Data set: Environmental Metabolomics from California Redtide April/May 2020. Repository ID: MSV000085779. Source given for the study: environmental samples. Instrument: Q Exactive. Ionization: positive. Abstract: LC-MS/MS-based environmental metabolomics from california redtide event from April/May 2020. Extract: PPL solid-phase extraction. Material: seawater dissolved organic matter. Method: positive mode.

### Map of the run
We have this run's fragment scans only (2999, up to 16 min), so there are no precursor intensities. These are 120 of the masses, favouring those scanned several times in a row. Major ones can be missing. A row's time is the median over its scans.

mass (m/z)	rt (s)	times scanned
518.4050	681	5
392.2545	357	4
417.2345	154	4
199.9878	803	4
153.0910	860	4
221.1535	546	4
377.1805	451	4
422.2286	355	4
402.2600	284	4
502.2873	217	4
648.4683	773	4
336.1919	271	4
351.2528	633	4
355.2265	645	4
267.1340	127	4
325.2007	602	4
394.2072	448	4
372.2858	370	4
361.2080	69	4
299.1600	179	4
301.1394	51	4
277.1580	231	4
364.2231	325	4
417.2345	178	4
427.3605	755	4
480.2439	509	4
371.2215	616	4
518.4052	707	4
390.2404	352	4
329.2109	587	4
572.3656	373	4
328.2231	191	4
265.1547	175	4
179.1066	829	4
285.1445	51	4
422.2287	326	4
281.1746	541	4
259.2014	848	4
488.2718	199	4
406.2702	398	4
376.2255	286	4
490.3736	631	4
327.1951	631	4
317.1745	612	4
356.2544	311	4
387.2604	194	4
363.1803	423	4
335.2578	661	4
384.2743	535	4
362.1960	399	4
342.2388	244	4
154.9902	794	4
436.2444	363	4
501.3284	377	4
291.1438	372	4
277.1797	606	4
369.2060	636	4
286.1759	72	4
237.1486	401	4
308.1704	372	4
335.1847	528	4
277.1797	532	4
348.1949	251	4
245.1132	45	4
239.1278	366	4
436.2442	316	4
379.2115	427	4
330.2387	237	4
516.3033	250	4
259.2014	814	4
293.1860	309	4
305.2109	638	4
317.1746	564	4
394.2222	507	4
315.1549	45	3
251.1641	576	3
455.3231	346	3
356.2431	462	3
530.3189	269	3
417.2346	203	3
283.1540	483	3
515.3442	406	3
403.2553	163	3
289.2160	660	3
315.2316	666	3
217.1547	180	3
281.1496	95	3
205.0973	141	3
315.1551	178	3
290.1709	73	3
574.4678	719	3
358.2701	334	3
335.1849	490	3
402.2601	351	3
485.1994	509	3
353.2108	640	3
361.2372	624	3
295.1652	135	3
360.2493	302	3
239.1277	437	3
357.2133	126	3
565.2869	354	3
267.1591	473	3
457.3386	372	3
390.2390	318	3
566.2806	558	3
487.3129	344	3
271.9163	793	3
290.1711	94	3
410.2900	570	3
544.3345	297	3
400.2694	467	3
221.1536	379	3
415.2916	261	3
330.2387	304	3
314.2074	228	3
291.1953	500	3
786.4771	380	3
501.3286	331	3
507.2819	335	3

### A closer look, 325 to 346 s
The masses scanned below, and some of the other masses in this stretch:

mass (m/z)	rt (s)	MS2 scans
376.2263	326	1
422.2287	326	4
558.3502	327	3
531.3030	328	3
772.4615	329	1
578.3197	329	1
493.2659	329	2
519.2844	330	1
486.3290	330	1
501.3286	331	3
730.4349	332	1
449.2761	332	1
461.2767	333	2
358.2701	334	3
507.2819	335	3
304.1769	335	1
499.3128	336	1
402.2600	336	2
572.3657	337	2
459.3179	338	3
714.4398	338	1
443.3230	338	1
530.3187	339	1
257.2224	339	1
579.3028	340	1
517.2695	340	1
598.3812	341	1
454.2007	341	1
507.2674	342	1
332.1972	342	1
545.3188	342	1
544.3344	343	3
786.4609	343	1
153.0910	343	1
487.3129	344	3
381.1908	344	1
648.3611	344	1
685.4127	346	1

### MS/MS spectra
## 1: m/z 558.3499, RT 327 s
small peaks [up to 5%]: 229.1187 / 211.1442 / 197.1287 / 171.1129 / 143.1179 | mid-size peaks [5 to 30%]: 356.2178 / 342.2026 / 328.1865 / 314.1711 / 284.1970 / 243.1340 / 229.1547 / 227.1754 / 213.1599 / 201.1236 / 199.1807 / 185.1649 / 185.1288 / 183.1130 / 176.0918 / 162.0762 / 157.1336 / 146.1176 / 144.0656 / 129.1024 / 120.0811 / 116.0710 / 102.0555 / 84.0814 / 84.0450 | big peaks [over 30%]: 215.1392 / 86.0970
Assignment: Likely formula C26H47N5O8 ([M+H]+, ion C26H48N5O8+). (p = 0.90).
Peaks:
  356.2178 C17H30N3O5+
  342.2026 C16H28N3O5+
  328.1865 C15H26N3O5+
  314.1711 C14H24N3O5+
  284.1970 C14H26N3O3+
  243.1340 C11H19N2O4+
  229.1547 C11H21N2O3+
  229.1187 C10H17N2O4+
  227.1754 C12H23N2O2+
  215.1392 C10H19N2O3+
  213.1599 C11H21N2O2+
  211.1442 C11H19N2O2+
  201.1236 C9H17N2O3+
  199.1807 C11H23N2O+
  197.1287 C10H17N2O2+
  185.1649 C10H21N2O+
  185.1288 C9H17N2O2+
  183.1130 C9H15N2O2+
  176.0918 C7H14NO4+
  171.1129 C8H15N2O2+
  162.0762 C6H12NO4+
  157.1336 C8H17N2O+
  146.1176 C7H16NO2+
  144.0656 C6H10NO3+
  143.1179 C7H15N2O+
  129.1024 C6H13N2O+
  120.0811 C8H10N+
  116.0710 C5H10NO2+
  102.0555 C4H8NO2+
  86.0970 C5H12N+
  84.0814 C5H10N+
  84.0450 C4H6NO+

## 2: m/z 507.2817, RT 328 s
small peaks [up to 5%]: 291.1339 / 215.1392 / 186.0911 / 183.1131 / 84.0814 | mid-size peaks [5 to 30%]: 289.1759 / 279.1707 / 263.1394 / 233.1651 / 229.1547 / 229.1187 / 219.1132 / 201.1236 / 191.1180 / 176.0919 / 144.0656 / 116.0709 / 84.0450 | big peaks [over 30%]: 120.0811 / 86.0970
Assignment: Tentative composition C25H39N4O7+. This spectrum alone may not be enough to confirm it. (p = 0.64).
Peaks:
  291.1339 C15H19N2O4+
  289.1759 C13H25N2O5+
  279.1707 C15H23N2O3+
  263.1394 C14H19N2O3+
  233.1651 C14H21N2O+
  229.1547 C11H21N2O3+
  229.1187 C10H17N2O4+
  219.1132 C12H15N2O2+
  215.1392 C10H19N2O3+
  201.1236 C9H17N2O3+
  191.1180 C11H15N2O+
  186.0911 C12H12NO+
  183.1131 C9H15N2O2+
  176.0919 C7H14NO4+
  144.0656 C6H10NO3+
  120.0811 C8H10N+
  116.0709 C5H10NO2+
  86.0970 C5H12N+
  84.0814 C5H10N+
  84.0450 C4H6NO+

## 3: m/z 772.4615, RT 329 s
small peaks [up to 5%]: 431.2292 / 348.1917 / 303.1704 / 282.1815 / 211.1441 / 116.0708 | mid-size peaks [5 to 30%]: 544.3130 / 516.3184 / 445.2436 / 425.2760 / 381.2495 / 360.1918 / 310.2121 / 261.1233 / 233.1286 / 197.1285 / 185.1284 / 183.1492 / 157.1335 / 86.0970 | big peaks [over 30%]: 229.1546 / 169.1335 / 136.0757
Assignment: Tentative composition C39H62N7O9+. (p = 0.69).
Peaks:
  544.3130 C28H42N5O6+
  445.2436 C22H37O9+
  360.1918 C19H26N3O4+
  348.1917 C18H26N3O4+
  310.2121 C16H28N3O3+
  303.1704 C17H23N2O3+
  282.1815 C14H24N3O3+
  261.1233 C14H17N2O3+
  233.1286 C13H17N2O2+
  229.1546 C11H21N2O3+
  211.1441 C11H19N2O2+
  197.1285 C10H17N2O2+
  185.1284 C9H17N2O2+
  183.1492 C10H19N2O+
  169.1335 C9H17N2O+
  157.1335 C8H17N2O+
  136.0757 C8H10NO+
  116.0708 C5H10NO2+
  86.0970 C5H12N+

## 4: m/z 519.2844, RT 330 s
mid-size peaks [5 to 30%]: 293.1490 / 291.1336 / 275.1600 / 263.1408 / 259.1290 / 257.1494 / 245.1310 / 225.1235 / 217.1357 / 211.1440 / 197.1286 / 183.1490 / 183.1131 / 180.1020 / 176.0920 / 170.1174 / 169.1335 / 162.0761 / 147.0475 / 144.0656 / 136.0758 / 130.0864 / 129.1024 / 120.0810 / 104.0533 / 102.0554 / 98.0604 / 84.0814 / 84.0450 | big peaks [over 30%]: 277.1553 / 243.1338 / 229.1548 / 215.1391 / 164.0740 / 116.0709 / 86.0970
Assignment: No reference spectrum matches. No confident formula. Low-mass fragments fit 170.1174 C9H16NO2+, 169.1335 C9H17N2O+, 162.0761 C6H12NO4+, 144.0656 C6H10NO3+, 136.0758 C8H10NO+, 130.0864 C6H12NO2+, 129.1024 C6H13N2O+, 120.0810 C8H10N+, 116.0709 C5H10NO2+, 102.0554 C4H8NO2+, 98.0604 C5H8NO+, 86.0970 C5H12N+, 84.0814 C5H10N+, 84.0450 C4H6NO+. Commonly read as 120.0810 (phenylalanine immonium), 86.0970 (leucine or isoleucine immonium), 84.0450 (glutamate or glutamine fragment), though other structures fit.

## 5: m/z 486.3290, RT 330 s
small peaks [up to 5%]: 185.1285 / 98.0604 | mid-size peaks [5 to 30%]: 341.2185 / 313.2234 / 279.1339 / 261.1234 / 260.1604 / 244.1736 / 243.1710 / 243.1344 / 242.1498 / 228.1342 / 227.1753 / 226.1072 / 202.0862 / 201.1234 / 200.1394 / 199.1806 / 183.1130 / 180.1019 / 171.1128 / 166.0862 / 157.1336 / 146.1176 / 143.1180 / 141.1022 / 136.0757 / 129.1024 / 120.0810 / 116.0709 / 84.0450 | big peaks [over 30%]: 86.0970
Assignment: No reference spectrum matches. No confident formula. Low-mass fragments fit 171.1128 C8H15N2O2+, 157.1336 C8H17N2O+, 146.1176 C7H16NO2+, 143.1180 C7H15N2O+, 141.1022 C7H13N2O+, 136.0757 C8H10NO+, 129.1024 C6H13N2O+, 120.0810 C8H10N+, 116.0709 C5H10NO2+, 86.0970 C5H12N+, 84.0450 C4H6NO+. Commonly read as 136.0757 (tyrosine immonium), 86.0970 (leucine or isoleucine immonium), though other structures fit.

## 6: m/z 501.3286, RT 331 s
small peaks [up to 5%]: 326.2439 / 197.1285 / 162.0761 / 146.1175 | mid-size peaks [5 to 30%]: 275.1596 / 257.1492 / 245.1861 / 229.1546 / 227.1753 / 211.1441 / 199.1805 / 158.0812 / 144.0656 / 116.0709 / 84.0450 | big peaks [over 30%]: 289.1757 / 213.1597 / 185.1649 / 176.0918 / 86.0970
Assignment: Tentative composition C24H45N4O7+. (p = 0.65).
Peaks:
  326.2439 C17H32N3O3+ (loss of C7H13NO4)
  289.1757 C13H25N2O5+
  275.1596 C12H23N2O5+
  257.1492 C12H21N2O4+
  245.1861 C12H25N2O3+
  229.1546 C11H21N2O3+
  227.1753 C12H23N2O2+
  213.1597 C11H21N2O2+
  211.1441 C11H19N2O2+
  199.1805 C11H23N2O+
  197.1285 C10H17N2O2+
  185.1649 C10H21N2O+
  176.0918 C7H14NO4+
  162.0761 C6H12NO4+
  158.0812 C7H12NO3+
  146.1175 C7H16NO2+
  144.0656 C6H10NO3+
  116.0709 C5H10NO2+
  86.0970 C5H12N+
  84.0450 C4H6NO+

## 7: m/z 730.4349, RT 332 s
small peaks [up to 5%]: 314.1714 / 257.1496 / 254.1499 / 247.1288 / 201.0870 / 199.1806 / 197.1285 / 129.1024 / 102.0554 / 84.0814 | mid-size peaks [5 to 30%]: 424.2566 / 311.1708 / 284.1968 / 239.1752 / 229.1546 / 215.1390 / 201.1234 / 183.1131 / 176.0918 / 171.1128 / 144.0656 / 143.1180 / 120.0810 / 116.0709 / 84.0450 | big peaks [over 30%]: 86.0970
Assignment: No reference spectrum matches. No confident formula. Low-mass fragments fit 171.1128 C8H15N2O2+, 144.0656 C6H10NO3+, 143.1180 C7H15N2O+, 120.0810 C8H10N+, 116.0709 C5H10NO2+, 86.0970 C5H12N+, 84.0450 C4H6NO+. Commonly read as 86.0970 (leucine or isoleucine immonium), though other structures fit.

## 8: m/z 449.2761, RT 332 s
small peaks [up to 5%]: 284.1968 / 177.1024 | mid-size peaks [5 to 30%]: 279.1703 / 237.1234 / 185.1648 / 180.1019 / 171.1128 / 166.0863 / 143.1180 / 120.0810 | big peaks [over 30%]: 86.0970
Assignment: [M+H]+ of C23H36N4O5; a weak lead is CC(C)CC(N)C(=O)NC(CC(C)C)C(=O)NCC(=O)NC(Cc1ccccc1)C(=O)O or something close to it. (p = 0.52). Likely class: Polypeptides.
Peaks:
  284.1968 C14H26N3O3+ (loss of C9H11NO2)
  279.1703 C15H23N2O3+ (loss of C8H14N2O2)
  237.1234 C12H17N2O3+
  185.1648 C10H21N2O+
  180.1019 C10H14NO2+
  177.1024 C10H13N2O+
  171.1128 C8H15N2O2+
  166.0863 C9H12NO2+
  143.1180 C7H15N2O+
  120.0810 C8H10N+
  86.0970 C5H12N+

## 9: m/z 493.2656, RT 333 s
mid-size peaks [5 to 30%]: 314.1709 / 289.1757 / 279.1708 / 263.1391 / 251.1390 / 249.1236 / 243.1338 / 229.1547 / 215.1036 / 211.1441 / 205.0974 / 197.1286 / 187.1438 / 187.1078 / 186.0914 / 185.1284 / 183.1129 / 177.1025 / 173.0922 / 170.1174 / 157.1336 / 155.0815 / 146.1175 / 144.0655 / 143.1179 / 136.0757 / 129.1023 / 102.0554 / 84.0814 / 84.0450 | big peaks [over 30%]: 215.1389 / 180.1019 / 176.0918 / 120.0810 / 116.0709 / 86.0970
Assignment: Tentative composition C24H37N4O7+. (p = 0.51).
Peaks:
  314.1709 C14H24N3O5+ (loss of C10H13NO2)
  289.1757 C13H25N2O5+
  279.1708 C15H23N2O3+
  263.1391 C14H19N2O3+
  251.1390 C13H19N2O3+
  249.1236 C13H17N2O3+
  243.1338 C11H19N2O4+
  229.1547 C11H21N2O3+
  215.1389 C10H19N2O3+
  215.1036 C9H15N2O4+
  211.1441 C11H19N2O2+
  205.0974 C11H13N2O2+
  197.1286 C10H17N2O2+
  187.1438 C9H19N2O2+
  187.1078 C8H15N2O3+
  186.0914 C12H12NO+
  185.1284 C9H17N2O2+
  183.1129 C9H15N2O2+
  180.1019 C10H14NO2+
  177.1025 C10H13N2O+
  176.0918 C7H14NO4+
  173.0922 C7H13N2O3+
  170.1174 C9H16NO2+
  157.1336 C8H17N2O+
  155.0815 C7H11N2O2+
  146.1175 C7H16NO2+
  144.0655 C6H10NO3+
  143.1179 C7H15N2O+
  136.0757 C8H10NO+
  129.1023 C6H13N2O+
  120.0810 C8H10N+
  116.0709 C5H10NO2+
  102.0554 C4H8NO2+
  86.0970 C5H12N+
  84.0814 C5H10N+
  84.0450 C4H6NO+

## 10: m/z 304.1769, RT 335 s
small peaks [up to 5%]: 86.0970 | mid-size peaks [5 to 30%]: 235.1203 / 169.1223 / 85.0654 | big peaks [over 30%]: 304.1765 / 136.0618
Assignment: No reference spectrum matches. Ranked ion formulas (unconfirmed): C15H22N5O2+ 0.15. Low-mass fragments fit 169.1223 C10H17O2+, 136.0618 C5H6N5+, 86.0970 C5H12N+, 85.0654 C5H9O+. Commonly read as 136.0618 (protonated adenine), though other structures fit.

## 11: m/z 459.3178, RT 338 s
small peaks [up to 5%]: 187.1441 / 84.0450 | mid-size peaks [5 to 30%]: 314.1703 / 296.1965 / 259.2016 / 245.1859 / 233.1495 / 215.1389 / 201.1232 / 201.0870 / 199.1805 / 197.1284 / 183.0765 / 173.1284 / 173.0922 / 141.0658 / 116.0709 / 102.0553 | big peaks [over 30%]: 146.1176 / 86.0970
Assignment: Likely formula C22H42N4O6 ([M+H]+, ion C22H43N4O6+). (p = 0.81).
Peaks:
  296.1965 C15H26N3O3+ (loss of C7H17NO3)
  259.2016 C13H27N2O3+
  245.1859 C12H25N2O3+
  233.1495 C10H21N2O4+
  215.1389 C10H19N2O3+
  201.1232 C9H17N2O3+
  201.0870 C8H13N2O4+
  199.1805 C11H23N2O+
  197.1284 C10H17N2O2+
  187.1441 C9H19N2O2+
  183.0765 C8H11N2O3+
  173.1284 C8H17N2O2+
  173.0922 C7H13N2O3+
  146.1176 C7H16NO2+
  141.0658 C6H9N2O2+
  116.0709 C5H10NO2+
  102.0553 C4H8NO2+
  86.0970 C5H12N+
  84.0450 C4H6NO+

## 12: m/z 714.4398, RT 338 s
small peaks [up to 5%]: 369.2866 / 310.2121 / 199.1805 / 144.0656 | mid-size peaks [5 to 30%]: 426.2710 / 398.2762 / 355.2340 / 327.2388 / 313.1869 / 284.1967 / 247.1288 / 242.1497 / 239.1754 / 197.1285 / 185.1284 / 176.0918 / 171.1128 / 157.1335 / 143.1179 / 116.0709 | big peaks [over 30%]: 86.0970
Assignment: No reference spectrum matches. No confident formula. Low-mass fragments fit 171.1128 C8H15N2O2+, 157.1335 C8H17N2O+, 143.1179 C7H15N2O+, 116.0709 C5H10NO2+, 86.0970 C5H12N+. Commonly read as 86.0970 (leucine or isoleucine immonium), though other structures fit.

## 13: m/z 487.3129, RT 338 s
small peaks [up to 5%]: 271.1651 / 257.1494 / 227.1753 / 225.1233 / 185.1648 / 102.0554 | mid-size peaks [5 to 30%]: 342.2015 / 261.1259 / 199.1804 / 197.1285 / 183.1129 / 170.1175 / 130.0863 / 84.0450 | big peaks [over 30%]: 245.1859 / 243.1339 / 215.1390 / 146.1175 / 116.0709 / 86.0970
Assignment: Likely formula C23H42N4O7 ([M+H]+, ion C23H43N4O7+). (p = 0.89).
Peaks:
  271.1651 C13H23N2O4+
  257.1494 C12H21N2O4+
  245.1859 C12H25N2O3+
  243.1339 C11H19N2O4+
  227.1753 C12H23N2O2+
  225.1233 C11H17N2O3+
  215.1390 C10H19N2O3+
  199.1804 C11H23N2O+
  197.1285 C10H17N2O2+
  185.1648 C10H21N2O+
  183.1129 C9H15N2O2+
  170.1175 C9H16NO2+
  146.1175 C7H16NO2+
  130.0863 C6H12NO2+
  116.0709 C5H10NO2+
  102.0554 C4H8NO2+
  86.0970 C5H12N+
  84.0450 C4H6NO+

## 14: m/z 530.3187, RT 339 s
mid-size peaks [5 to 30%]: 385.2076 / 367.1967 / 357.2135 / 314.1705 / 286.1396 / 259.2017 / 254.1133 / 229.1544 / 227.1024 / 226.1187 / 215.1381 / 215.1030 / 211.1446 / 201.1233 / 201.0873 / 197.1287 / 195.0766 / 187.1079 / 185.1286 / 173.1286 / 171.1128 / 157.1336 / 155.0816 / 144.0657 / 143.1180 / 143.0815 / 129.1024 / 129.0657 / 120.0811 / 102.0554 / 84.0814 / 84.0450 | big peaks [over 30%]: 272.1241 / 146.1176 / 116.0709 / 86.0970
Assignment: Tentative composition C24H44N5O8+. This spectrum alone may not be enough to confirm it. (p = 0.60).
Peaks:
  385.2076 C17H29N4O6+ (loss of C7H15NO2)
  357.2135 C16H29N4O5+ (loss of C8H15NO3)
  286.1396 C12H20N3O5+
  272.1241 C11H18N3O5+
  259.2017 C13H27N2O3+
  254.1133 C11H16N3O4+
  229.1544 C11H21N2O3+
  227.1024 C10H15N2O4+
  226.1187 C10H16N3O3+
  215.1030 C9H15N2O4+
  211.1446 C11H19N2O2+
  201.1233 C9H17N2O3+
  201.0873 C8H13N2O4+
  197.1287 C10H17N2O2+
  195.0766 C9H11N2O3+
  187.1079 C8H15N2O3+
  185.1286 C9H17N2O2+
  173.1286 C8H17N2O2+
  171.1128 C8H15N2O2+
  157.1336 C8H17N2O+
  155.0816 C7H11N2O2+
  146.1176 C7H16NO2+
  144.0657 C6H10NO3+
  143.1180 C7H15N2O+
  143.0815 C6H11N2O2+
  129.1024 C6H13N2O+
  129.0657 C5H9N2O2+
  120.0811 C8H10N+
  116.0709 C5H10NO2+
  102.0554 C4H8NO2+
  86.0970 C5H12N+
  84.0814 C5H10N+
  84.0450 C4H6NO+

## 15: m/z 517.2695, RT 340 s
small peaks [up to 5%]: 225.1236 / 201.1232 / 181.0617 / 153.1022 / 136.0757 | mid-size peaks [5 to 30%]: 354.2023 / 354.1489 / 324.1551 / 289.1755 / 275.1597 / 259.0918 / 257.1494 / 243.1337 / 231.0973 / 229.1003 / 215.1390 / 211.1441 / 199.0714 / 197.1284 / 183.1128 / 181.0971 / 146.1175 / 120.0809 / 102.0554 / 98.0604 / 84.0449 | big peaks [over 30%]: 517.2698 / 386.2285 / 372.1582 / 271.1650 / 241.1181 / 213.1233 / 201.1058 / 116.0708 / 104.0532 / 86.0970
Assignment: Tentative composition C23H41N4O7S+. (p = 0.61).
Peaks:
  517.2698 C23H41N4O7S+ precursor
  386.2285 C18H32N3O6+ (loss of C5H9NOS)
  372.1582 C16H26N3O5S+ (loss of C7H15NO2)
  354.2023 C17H28N3O5+ (loss of C6H13NO2S)
  354.1489 C16H24N3O4S+ (loss of C7H17NO3)
  324.1551 C15H22N3O5+ (loss of C8H19NO2S)
  289.1755 C13H25N2O5+
  275.1597 C12H23N2O5+
  271.1650 C13H23N2O4+
  257.1494 C12H21N2O4+
  243.1337 C11H19N2O4+
  241.1181 C11H17N2O4+
  231.0973 C9H15N2O5+
  229.1003 C10H17N2O2S+
  225.1236 C11H17N2O3+
  215.1390 C10H19N2O3+
  213.1233 C10H17N2O3+
  211.1441 C11H19N2O2+
  201.1232 C9H17N2O3+
  201.1058 C9H17N2OS+
  199.0714 C8H11N2O4+
  197.1284 C10H17N2O2+
  183.1128 C9H15N2O2+
  181.0971 C9H13N2O2+
  181.0617 C8H9N2O3+
  153.1022 C8H13N2O+
  146.1175 C7H16NO2+
  136.0757 C8H10NO+
  120.0809 C8H10N+
  116.0708 C5H10NO2+
  104.0532 C4H10NS+
  102.0554 C4H8NO2+
  98.0604 C5H8NO+
  86.0970 C5H12N+
  84.0449 C4H6NO+

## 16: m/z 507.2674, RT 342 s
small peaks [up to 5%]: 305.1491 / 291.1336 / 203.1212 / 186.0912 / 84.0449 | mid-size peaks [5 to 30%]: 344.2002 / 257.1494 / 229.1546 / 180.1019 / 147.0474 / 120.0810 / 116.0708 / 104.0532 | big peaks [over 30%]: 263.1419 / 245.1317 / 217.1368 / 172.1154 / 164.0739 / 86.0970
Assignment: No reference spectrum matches. No confident formula. Low-mass fragments fit 120.0810 C8H10N+, 116.0708 C5H10NO2+, 86.0970 C5H12N+. Commonly read as 120.0810 (phenylalanine immonium), 86.0970 (leucine or isoleucine immonium), though other structures fit.

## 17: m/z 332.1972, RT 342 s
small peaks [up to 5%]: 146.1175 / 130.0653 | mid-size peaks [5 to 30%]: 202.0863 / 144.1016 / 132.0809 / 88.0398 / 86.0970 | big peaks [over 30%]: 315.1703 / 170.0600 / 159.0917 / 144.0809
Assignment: [M+H]+ of C18H25N3O3; probably COC(=O)C(CC(C)C)NC(=O)C(N)Cc1c[nH]c2ccccc12 or a near isomer. (p = 0.74). Likely class: Carboxylic acids and derivatives.
Peaks:
  315.1703 C18H23N2O3+ (loss of NH3)
  202.0863 C12H12NO2+ (loss of C6H14N2O)
  170.0600 C11H8NO+ (loss of C7H18N2O2)
  159.0917 C10H11N2+ (loss of C8H15NO3)
  146.1175 C7H16NO2+ (loss of C11H10N2O)
  144.1016 C7H14NO2+ (loss of C11H12N2O)
  144.0809 C10H10N+ (loss of C8H16N2O3)
  132.0809 C9H10N+
  130.0653 C9H8N+
  88.0398 C3H6NO2+
  86.0970 C5H12N+

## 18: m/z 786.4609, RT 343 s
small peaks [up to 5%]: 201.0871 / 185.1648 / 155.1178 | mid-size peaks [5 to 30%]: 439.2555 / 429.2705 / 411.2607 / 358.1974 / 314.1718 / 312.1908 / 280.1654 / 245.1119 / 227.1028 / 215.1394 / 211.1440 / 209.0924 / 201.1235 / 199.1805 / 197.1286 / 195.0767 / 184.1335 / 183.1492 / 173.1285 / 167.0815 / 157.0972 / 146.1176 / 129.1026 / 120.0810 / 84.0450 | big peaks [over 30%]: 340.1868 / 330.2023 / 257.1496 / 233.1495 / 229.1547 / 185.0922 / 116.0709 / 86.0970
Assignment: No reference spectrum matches. No confident formula. Low-mass fragments fit 173.1285 C8H17N2O2+, 167.0815 C8H11N2O2+, 157.0972 C7H13N2O2+, 146.1176 C7H16NO2+, 129.1026 C6H13N2O+, 120.0810 C8H10N+, 116.0709 C5H10NO2+, 86.0970 C5H12N+, 84.0450 C4H6NO+. Commonly read as 86.0970 (leucine or isoleucine immonium), though other structures fit.

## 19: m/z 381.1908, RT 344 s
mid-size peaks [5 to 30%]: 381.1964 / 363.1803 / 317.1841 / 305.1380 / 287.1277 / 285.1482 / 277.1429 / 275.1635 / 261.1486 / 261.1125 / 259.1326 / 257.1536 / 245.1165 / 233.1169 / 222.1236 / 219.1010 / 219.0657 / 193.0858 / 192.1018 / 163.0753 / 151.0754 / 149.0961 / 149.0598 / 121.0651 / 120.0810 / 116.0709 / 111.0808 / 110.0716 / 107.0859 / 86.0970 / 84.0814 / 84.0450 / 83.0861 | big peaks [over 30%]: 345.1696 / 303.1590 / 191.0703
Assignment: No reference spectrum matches. No confident formula. Neutral losses: H2O to 363.1803, 2 H2O to 345.1696. Low-mass fragments fit 149.0961 C10H13O+, 121.0651 C8H9O+, 120.0810 C8H10N+, 116.0709 C5H10NO2+, 111.0808 C7H11O+, 110.0716 C5H8N3+, 107.0859 C8H11+, 86.0970 C5H12N+, 84.0814 C5H10N+, 84.0450 C4H6NO+, 83.0861 C6H11+. Commonly read as 86.0970 (leucine or isoleucine immonium), though other structures fit.

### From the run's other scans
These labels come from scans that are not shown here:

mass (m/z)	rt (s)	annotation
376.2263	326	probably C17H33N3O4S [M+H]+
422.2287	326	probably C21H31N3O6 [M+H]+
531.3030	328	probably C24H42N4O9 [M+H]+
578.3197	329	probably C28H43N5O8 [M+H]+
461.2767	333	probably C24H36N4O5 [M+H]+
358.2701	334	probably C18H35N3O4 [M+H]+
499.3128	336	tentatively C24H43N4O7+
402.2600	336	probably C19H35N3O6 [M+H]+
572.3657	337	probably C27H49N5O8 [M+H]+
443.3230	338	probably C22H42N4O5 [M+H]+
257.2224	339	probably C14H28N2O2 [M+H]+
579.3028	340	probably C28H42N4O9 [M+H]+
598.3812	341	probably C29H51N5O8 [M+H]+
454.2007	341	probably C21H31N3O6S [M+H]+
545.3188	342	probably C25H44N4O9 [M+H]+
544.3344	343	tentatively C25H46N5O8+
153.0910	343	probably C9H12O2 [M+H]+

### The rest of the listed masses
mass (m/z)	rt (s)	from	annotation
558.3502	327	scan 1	probably C26H47N5O8 [M+H]+
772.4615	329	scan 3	tentatively C39H62N7O9+
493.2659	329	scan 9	tentatively C24H37N4O7+
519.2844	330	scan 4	unknown
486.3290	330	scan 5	unknown
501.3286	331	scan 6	tentatively C24H45N4O7+
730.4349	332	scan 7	unknown
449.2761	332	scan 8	tentatively CC(C)CC(N)C(=O)NC(CC(C)C)C(=O)NCC(=O)NC(Cc1ccccc1)C(=O)O or an isomer, C23H36N4O5 [M+H]+
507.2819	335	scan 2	tentatively C25H39N4O7+
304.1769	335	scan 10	unknown
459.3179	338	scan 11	probably C22H42N4O6 [M+H]+
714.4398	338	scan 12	unknown
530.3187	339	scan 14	tentatively C24H44N5O8+
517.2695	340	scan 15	tentatively C23H41N4O7S+
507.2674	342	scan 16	unknown
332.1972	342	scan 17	likely COC(=O)C(CC(C)C)NC(=O)C(N)Cc1c[nH]c2ccccc12 or an isomer, C18H25N3O3 [M+H]+
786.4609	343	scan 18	unknown
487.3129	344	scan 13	probably C23H42N4O7 [M+H]+
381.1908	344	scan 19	unknown
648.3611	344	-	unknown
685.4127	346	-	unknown